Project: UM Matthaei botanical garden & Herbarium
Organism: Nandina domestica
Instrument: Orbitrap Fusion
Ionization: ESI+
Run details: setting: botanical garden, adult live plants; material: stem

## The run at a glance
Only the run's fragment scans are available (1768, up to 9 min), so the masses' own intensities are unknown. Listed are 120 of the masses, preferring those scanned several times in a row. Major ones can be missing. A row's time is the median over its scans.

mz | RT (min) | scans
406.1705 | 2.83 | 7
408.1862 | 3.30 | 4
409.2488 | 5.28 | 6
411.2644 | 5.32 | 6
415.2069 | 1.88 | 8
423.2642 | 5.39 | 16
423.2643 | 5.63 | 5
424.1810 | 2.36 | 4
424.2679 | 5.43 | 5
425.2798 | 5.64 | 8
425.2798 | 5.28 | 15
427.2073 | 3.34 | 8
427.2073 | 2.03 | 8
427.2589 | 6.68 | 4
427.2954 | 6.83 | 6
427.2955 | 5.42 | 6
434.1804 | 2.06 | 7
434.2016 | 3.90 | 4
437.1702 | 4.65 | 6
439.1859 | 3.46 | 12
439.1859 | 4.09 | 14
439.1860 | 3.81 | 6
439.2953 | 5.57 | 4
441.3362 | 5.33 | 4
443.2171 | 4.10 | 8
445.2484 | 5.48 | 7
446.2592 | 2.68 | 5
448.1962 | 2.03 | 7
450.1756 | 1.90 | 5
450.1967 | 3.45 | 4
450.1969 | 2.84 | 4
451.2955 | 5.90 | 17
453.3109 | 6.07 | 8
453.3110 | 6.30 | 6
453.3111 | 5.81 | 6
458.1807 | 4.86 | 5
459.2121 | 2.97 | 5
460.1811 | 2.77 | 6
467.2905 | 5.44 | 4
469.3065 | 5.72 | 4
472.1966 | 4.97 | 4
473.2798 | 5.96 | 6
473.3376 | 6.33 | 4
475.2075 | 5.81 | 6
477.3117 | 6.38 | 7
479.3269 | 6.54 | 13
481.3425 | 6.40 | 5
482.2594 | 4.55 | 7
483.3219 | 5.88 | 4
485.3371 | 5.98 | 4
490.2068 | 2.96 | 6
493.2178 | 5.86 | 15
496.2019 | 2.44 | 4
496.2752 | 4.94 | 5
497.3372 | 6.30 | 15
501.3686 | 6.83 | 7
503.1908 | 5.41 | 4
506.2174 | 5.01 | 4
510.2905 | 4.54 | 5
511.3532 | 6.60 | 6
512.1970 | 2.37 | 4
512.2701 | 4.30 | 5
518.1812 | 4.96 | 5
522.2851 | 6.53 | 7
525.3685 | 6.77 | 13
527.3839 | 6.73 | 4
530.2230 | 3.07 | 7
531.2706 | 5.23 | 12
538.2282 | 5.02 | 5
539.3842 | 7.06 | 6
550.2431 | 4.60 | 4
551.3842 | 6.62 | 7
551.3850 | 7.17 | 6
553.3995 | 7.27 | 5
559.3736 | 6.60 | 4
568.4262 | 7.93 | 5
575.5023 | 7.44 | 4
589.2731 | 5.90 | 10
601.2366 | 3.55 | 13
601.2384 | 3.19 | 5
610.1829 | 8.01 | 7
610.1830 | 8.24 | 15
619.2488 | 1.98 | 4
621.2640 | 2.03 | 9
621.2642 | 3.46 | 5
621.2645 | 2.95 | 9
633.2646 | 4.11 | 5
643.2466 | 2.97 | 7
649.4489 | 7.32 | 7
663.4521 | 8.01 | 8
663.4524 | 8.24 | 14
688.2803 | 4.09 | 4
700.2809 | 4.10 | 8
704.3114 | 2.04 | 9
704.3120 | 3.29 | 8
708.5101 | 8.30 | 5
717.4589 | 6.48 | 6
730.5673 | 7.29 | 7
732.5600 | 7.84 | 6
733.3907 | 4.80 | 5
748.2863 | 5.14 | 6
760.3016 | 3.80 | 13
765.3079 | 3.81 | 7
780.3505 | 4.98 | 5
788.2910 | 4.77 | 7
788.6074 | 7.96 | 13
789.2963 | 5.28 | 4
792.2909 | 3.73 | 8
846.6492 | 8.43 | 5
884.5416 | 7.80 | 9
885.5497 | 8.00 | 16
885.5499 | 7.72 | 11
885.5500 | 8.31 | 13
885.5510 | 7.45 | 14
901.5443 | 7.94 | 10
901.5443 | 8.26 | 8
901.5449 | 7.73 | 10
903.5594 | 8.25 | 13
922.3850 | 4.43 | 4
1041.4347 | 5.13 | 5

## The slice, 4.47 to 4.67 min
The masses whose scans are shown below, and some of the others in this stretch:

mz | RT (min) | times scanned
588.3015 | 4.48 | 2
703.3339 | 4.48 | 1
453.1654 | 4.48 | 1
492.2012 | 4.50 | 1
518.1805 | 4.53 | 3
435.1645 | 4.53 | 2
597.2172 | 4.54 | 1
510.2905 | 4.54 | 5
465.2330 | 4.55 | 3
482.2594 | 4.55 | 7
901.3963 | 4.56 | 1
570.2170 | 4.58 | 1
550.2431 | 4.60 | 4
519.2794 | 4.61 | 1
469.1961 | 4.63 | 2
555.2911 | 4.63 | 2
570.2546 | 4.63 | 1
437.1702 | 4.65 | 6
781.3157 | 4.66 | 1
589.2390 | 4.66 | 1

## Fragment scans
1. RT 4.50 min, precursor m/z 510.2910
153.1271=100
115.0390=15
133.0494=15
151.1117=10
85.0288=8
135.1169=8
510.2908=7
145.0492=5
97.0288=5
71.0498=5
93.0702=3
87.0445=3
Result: Best ion formula, uncertain: C23H44NO11+. (p = 0.61)

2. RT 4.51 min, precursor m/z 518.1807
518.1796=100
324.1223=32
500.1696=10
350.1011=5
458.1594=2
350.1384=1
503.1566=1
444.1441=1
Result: Composition C29H28NO8+; not identified further. (p = 0.98)

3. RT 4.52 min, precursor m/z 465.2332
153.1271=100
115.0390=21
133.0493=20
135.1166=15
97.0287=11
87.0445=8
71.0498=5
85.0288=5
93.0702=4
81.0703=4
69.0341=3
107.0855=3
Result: Fragments: 153.1271 C10H17O+, 135.1166 C10H15+, 133.0493 C5H9O4+, 115.0390 C5H7O3+, 97.0287 C5H5O2+, 87.0445 C4H7O2+. Composition C21H37O11+; not identified further. (p = 1.00)

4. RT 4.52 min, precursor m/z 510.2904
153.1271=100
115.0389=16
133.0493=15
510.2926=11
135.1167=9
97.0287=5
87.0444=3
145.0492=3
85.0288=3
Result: Best ion formula, uncertain: C23H44NO11+. (p = 0.61)

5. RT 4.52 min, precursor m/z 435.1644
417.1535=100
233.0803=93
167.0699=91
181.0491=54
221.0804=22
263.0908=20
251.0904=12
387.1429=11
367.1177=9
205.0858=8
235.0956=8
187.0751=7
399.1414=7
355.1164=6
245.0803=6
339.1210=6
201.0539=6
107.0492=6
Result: Precursor loses H2O to 417.1535. Assigned ions: 417.1535 C22H25O8+, 233.0803 C13H13O4+, 181.0491 C9H9O4+, 167.0699 C9H11O3+. [M+H]+ of C22H26O9; a weak lead is Ciwujiatone, COc1cc(C(=O)C2COC(c3cc(OC)c(O)c(OC)c3)C2CO)cc(OC)c1O or something close to it. (p = 0.52). Class: Furanoid lignans.
Candidates for C22H26O9 [M+H]+, with the chance of each: 0.38 Ciwujiatone, COc1cc(C(=O)C2COC(c3cc(OC)c(O)c(OC)c3)C2CO)cc(OC)c1O; 0.03 COc1cc(C2OCC3C2COC3(O)c2cc(OC)c(O)c(OC)c2)cc(OC)c1O (in silico); 0.59 something else

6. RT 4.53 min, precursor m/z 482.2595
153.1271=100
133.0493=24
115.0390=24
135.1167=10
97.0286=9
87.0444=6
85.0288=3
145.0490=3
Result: Likely formula C21H36O11 ([M+NH4]+, ion C21H40NO11+). (p = 0.98).
Candidates for C21H36O11 [M+NH4]+, with the chance of each: 0.13 C=CC1(C)CCC(C(C)(C)OC2OC(COC3OCC(O)(CO)C3O)C(O)C(O)C2O)O1; 0.04 CC1(C)C2CCC(O)(COC3OC(COC4OCC(O)(CO)C4O)C(O)C(O)C3O)C1C2; 0.04 CC1(C)OC2(C)CCC1CC2OC1OC(COC2OCC(O)(CO)C2O)C(O)C(O)C1O; 0.04 Linalool oxide D 3-[apiosyl-(1->6)-glucoside], C=CC1(C)CCC(OC2OC(COC3OCC(O)(CO)C3O)C(O)C(O)C2O)C(C)(C)O1; 0.75 something else

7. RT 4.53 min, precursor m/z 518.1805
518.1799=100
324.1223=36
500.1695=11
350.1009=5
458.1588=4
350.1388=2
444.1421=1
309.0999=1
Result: Composition C29H28NO8+; not identified further. (p = 0.98)

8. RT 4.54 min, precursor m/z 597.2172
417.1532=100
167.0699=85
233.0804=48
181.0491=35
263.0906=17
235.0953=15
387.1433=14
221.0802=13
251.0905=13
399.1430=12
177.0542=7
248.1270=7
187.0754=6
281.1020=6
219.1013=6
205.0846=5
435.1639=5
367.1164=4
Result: Precursor loses C6H12O6 to 417.1532. [M+H]+ of C28H36O14; a weak lead is COc1cc(C(=O)C2COC(c3cc(OC)c(OC4OC(CO)C(O)C(O)C4O)c(OC)c3)C2CO)cc(OC)c1O or something close to it. (p = 0.51) Class: Lignan glycosides.

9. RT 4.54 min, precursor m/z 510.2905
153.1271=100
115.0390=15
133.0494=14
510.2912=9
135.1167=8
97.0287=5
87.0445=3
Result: Best ion formula, uncertain: C23H44NO11+. (p = 0.61)

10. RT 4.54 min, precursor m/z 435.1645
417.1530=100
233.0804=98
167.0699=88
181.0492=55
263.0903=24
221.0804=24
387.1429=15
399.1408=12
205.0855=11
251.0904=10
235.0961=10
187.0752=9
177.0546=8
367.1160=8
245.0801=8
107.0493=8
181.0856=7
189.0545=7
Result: Precursor loses H2O to 417.1530. [M+H]+ of C22H26O9; a weak lead is Ciwujiatone, COc1cc(C(=O)C2COC(c3cc(OC)c(O)c(OC)c3)C2CO)cc(OC)c1O or something close to it. (p = 0.52).
Candidates for C22H26O9 [M+H]+, with the chance of each: 0.38 Ciwujiatone, COc1cc(C(=O)C2COC(c3cc(OC)c(O)c(OC)c3)C2CO)cc(OC)c1O; 0.03 COc1cc(C2OCC3C2COC3(O)c2cc(OC)c(O)c(OC)c2)cc(OC)c1O (in silico); 0.59 something else

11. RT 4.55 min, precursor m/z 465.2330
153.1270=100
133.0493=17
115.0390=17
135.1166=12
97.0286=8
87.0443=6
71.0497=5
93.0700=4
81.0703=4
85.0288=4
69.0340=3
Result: Elutes with scan 6, and together they fit one molecule, C21H36O11, as [M+NH4]+ there and [M+H]+ here. That would make the ion C21H37O11+.

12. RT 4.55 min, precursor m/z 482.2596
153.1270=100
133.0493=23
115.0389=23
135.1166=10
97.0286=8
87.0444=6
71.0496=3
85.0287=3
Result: Fragments: 153.1270 C10H17O+, 135.1166 C10H15+, 133.0493 C5H9O4+, 115.0389 C5H7O3+. Likely formula C21H36O11 ([M+NH4]+, ion C21H40NO11+). (p = 0.98).
Candidates for C21H36O11 [M+NH4]+, with the chance of each: 0.13 C=CC1(C)CCC(C(C)(C)OC2OC(COC3OCC(O)(CO)C3O)C(O)C(O)C2O)O1; 0.04 CC1(C)C2CCC(O)(COC3OC(COC4OCC(O)(CO)C4O)C(O)C(O)C3O)C1C2; 0.04 CC1(C)OC2(C)CCC1CC2OC1OC(COC2OCC(O)(CO)C2O)C(O)C(O)C1O; 0.04 Linalool oxide D 3-[apiosyl-(1->6)-glucoside], C=CC1(C)CCC(OC2OC(COC3OCC(O)(CO)C3O)C(O)C(O)C2O)C(C)(C)O1; 0.75 something else

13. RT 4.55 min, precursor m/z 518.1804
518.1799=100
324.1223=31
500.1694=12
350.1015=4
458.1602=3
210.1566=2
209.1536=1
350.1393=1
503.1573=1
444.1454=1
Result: Composition C29H28NO8+; not identified further. (p = 0.98)

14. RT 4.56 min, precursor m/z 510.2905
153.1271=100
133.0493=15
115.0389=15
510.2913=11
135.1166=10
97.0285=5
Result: Best ion formula, uncertain: C23H44NO11+. (p = 0.61)

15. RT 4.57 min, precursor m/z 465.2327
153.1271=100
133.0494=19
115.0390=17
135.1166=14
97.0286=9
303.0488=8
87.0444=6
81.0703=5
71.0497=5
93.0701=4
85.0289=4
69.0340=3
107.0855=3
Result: Appears at about the same time as scan 6, and together they fit one molecule, C21H36O11, as [M+NH4]+ there and [M+H]+ here. That would make the ion C21H37O11+.

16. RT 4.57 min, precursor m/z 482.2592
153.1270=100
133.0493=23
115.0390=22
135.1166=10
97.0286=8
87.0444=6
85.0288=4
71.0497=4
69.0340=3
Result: Peaks explained: 153.1270 C10H17O+, 133.0493 C5H9O4+. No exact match. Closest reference: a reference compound, CC(O)C=CC1C(C)CC(OC2OC(COC3OCC(O)(CO)C3O)C(O)C(O)C2O)CC1(C)C ([M+NH4]+ 524.3065), shifted by -42.0470 (-C3H6). 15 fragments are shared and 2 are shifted. So [M+NH4]+ of C21H36O11. The formula is firmer than the structure.

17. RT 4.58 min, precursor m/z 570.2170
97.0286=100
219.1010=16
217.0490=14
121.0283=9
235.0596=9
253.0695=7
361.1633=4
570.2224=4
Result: [M+NH4]+ of C26H32O13; a weak lead is O=C(OCC1(O)COC(OC2C(Oc3ccc(CCO)cc3)OC(CO)C(O)C2O)C1O)c1ccc(O)cc1 or something close to it. (p = 0.52)

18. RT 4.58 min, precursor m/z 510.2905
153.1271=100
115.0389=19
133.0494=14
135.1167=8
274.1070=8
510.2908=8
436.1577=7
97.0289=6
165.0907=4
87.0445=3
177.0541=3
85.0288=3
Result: Best ion formula, uncertain: C23H44NO11+. (p = 0.61)

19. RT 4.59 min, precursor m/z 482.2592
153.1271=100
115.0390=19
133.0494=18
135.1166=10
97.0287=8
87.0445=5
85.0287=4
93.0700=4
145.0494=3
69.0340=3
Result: Level 3: related to the [M+NH4]+ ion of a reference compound, CC(O)C=CC1C(C)CC(OC2OC(COC3OCC(O)(CO)C3O)C(O)C(O)C2O)CC1(C)C, with -C3H6 (-42.0470 Da). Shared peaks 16, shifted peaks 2. Formula C21H36O11, [M+NH4]+. The scaffold is a hypothesis.

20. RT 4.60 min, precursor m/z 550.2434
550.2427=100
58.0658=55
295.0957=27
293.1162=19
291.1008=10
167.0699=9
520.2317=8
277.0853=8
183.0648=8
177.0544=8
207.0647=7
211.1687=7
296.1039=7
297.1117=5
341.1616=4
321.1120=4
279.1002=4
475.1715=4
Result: Fragments: 295.0957 C18H15O4+, 293.1162 C19H17O3+, 58.0658 C3H8N+. Composition C31H36NO8+; not identified further. (p = 0.97)

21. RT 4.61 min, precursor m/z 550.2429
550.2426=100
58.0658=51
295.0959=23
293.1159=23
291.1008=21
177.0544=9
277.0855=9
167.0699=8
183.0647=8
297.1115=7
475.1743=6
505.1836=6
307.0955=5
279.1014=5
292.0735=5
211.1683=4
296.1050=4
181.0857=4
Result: Composition C31H36NO8+; not identified further. (p = 0.97)

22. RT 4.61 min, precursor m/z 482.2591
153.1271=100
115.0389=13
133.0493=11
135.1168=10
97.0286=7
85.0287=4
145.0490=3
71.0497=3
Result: Likely formula C21H36O11 ([M+NH4]+, ion C21H40NO11+). (p = 0.98).
Candidates for C21H36O11 [M+NH4]+, with the chance of each: 0.13 C=CC1(C)CCC(C(C)(C)OC2OC(COC3OCC(O)(CO)C3O)C(O)C(O)C2O)O1; 0.04 CC1(C)C2CCC(O)(COC3OC(COC4OCC(O)(CO)C4O)C(O)C(O)C3O)C1C2; 0.04 CC1(C)OC2(C)CCC1CC2OC1OC(COC2OCC(O)(CO)C2O)C(O)C(O)C1O; 0.04 Linalool oxide D 3-[apiosyl-(1->6)-glucoside], C=CC1(C)CCC(OC2OC(COC3OCC(O)(CO)C3O)C(O)C(O)C2O)C(C)(C)O1; 0.75 something else

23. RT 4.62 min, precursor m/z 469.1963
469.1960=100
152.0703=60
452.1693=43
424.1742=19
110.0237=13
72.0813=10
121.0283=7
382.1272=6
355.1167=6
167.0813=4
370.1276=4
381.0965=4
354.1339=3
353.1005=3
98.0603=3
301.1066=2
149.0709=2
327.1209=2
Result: Best ion formula, uncertain: C25H29N2O7+. (p = 0.67)

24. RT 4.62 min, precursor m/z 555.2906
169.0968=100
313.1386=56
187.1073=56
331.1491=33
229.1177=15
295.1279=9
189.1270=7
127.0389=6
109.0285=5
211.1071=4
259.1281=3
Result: Likely formula C27H42N2O10 ([M+H]+, ion C27H43N2O10+). (p = 0.75)

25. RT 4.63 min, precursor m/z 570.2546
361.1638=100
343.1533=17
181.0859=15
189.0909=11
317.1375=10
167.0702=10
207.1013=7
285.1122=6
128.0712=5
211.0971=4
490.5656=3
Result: Peaks explained: 361.1638 C20H25O6+, 343.1533 C20H23O5+, 317.1375 C18H21O5+, 189.0909 C12H13O2+, 181.0859 C10H13O3+, 167.0702 C9H11O3+. [M+NH4]+ of C27H36O12; a weak lead is COc1cc(C2Oc3c(OC)cc(CCCO)cc3C2COC2OC(CO)C(O)C(O)C2O)cc(OC)c1O or something close to it. (p = 0.52)

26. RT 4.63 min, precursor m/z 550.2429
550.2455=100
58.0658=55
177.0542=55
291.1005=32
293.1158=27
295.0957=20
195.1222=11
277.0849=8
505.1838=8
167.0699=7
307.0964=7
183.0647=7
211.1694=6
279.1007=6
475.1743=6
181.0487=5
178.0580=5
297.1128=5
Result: Peaks explained: 295.0957 C18H15O4+, 291.1005 C19H15O3+, 58.0658 C3H8N+. Composition C31H36NO8+; not identified further. (p = 0.97) Class: Isoflavonoids.

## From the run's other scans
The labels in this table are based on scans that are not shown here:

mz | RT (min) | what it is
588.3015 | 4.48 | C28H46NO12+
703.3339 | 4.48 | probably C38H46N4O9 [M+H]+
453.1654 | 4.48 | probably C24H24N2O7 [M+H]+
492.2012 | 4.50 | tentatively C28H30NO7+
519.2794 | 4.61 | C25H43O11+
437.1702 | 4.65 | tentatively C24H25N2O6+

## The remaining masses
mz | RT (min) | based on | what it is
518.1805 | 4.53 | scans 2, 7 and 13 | C29H28NO8+
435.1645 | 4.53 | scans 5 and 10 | tentatively Ciwujiatone or an isomer, C22H26O9 [M+H]+
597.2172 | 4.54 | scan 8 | tentatively COc1cc(C(=O)C2COC(c3cc(OC)c(OC4OC(CO)C(O)C(O)C4O)c(OC)c3)C2CO)cc(OC)c1O or an isomer, C28H36O14 [M+H]+
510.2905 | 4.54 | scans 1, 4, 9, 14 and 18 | tentatively C23H44NO11+
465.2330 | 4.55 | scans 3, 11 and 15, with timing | probably [M+H]+ of the molecule that gives 482.2594 (C21H36O11)
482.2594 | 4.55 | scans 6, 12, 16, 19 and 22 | probably C21H36O11 [M+NH4]+
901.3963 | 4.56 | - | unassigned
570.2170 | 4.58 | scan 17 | tentatively O=C(OCC1(O)COC(OC2C(Oc3ccc(CCO)cc3)OC(CO)C(O)C2O)C1O)c1ccc(O)cc1 or an isomer, C26H32O13 [M+NH4]+
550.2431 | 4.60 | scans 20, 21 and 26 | C31H36NO8+
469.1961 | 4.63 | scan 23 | tentatively C25H29N2O7+
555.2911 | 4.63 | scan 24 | probably C27H42N2O10 [M+H]+
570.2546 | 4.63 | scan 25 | tentatively COc1cc(C2Oc3c(OC)cc(CCCO)cc3C2COC2OC(CO)C(O)C(O)C2O)cc(OC)c1O or an isomer, C27H36O12 [M+NH4]+
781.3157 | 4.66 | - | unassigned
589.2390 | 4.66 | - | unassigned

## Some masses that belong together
- At 4.55 min, 2 masses probably come from one molecule, C21H36O11: 482.2594 [M+NH4]+ and 465.2330 [M+H]+.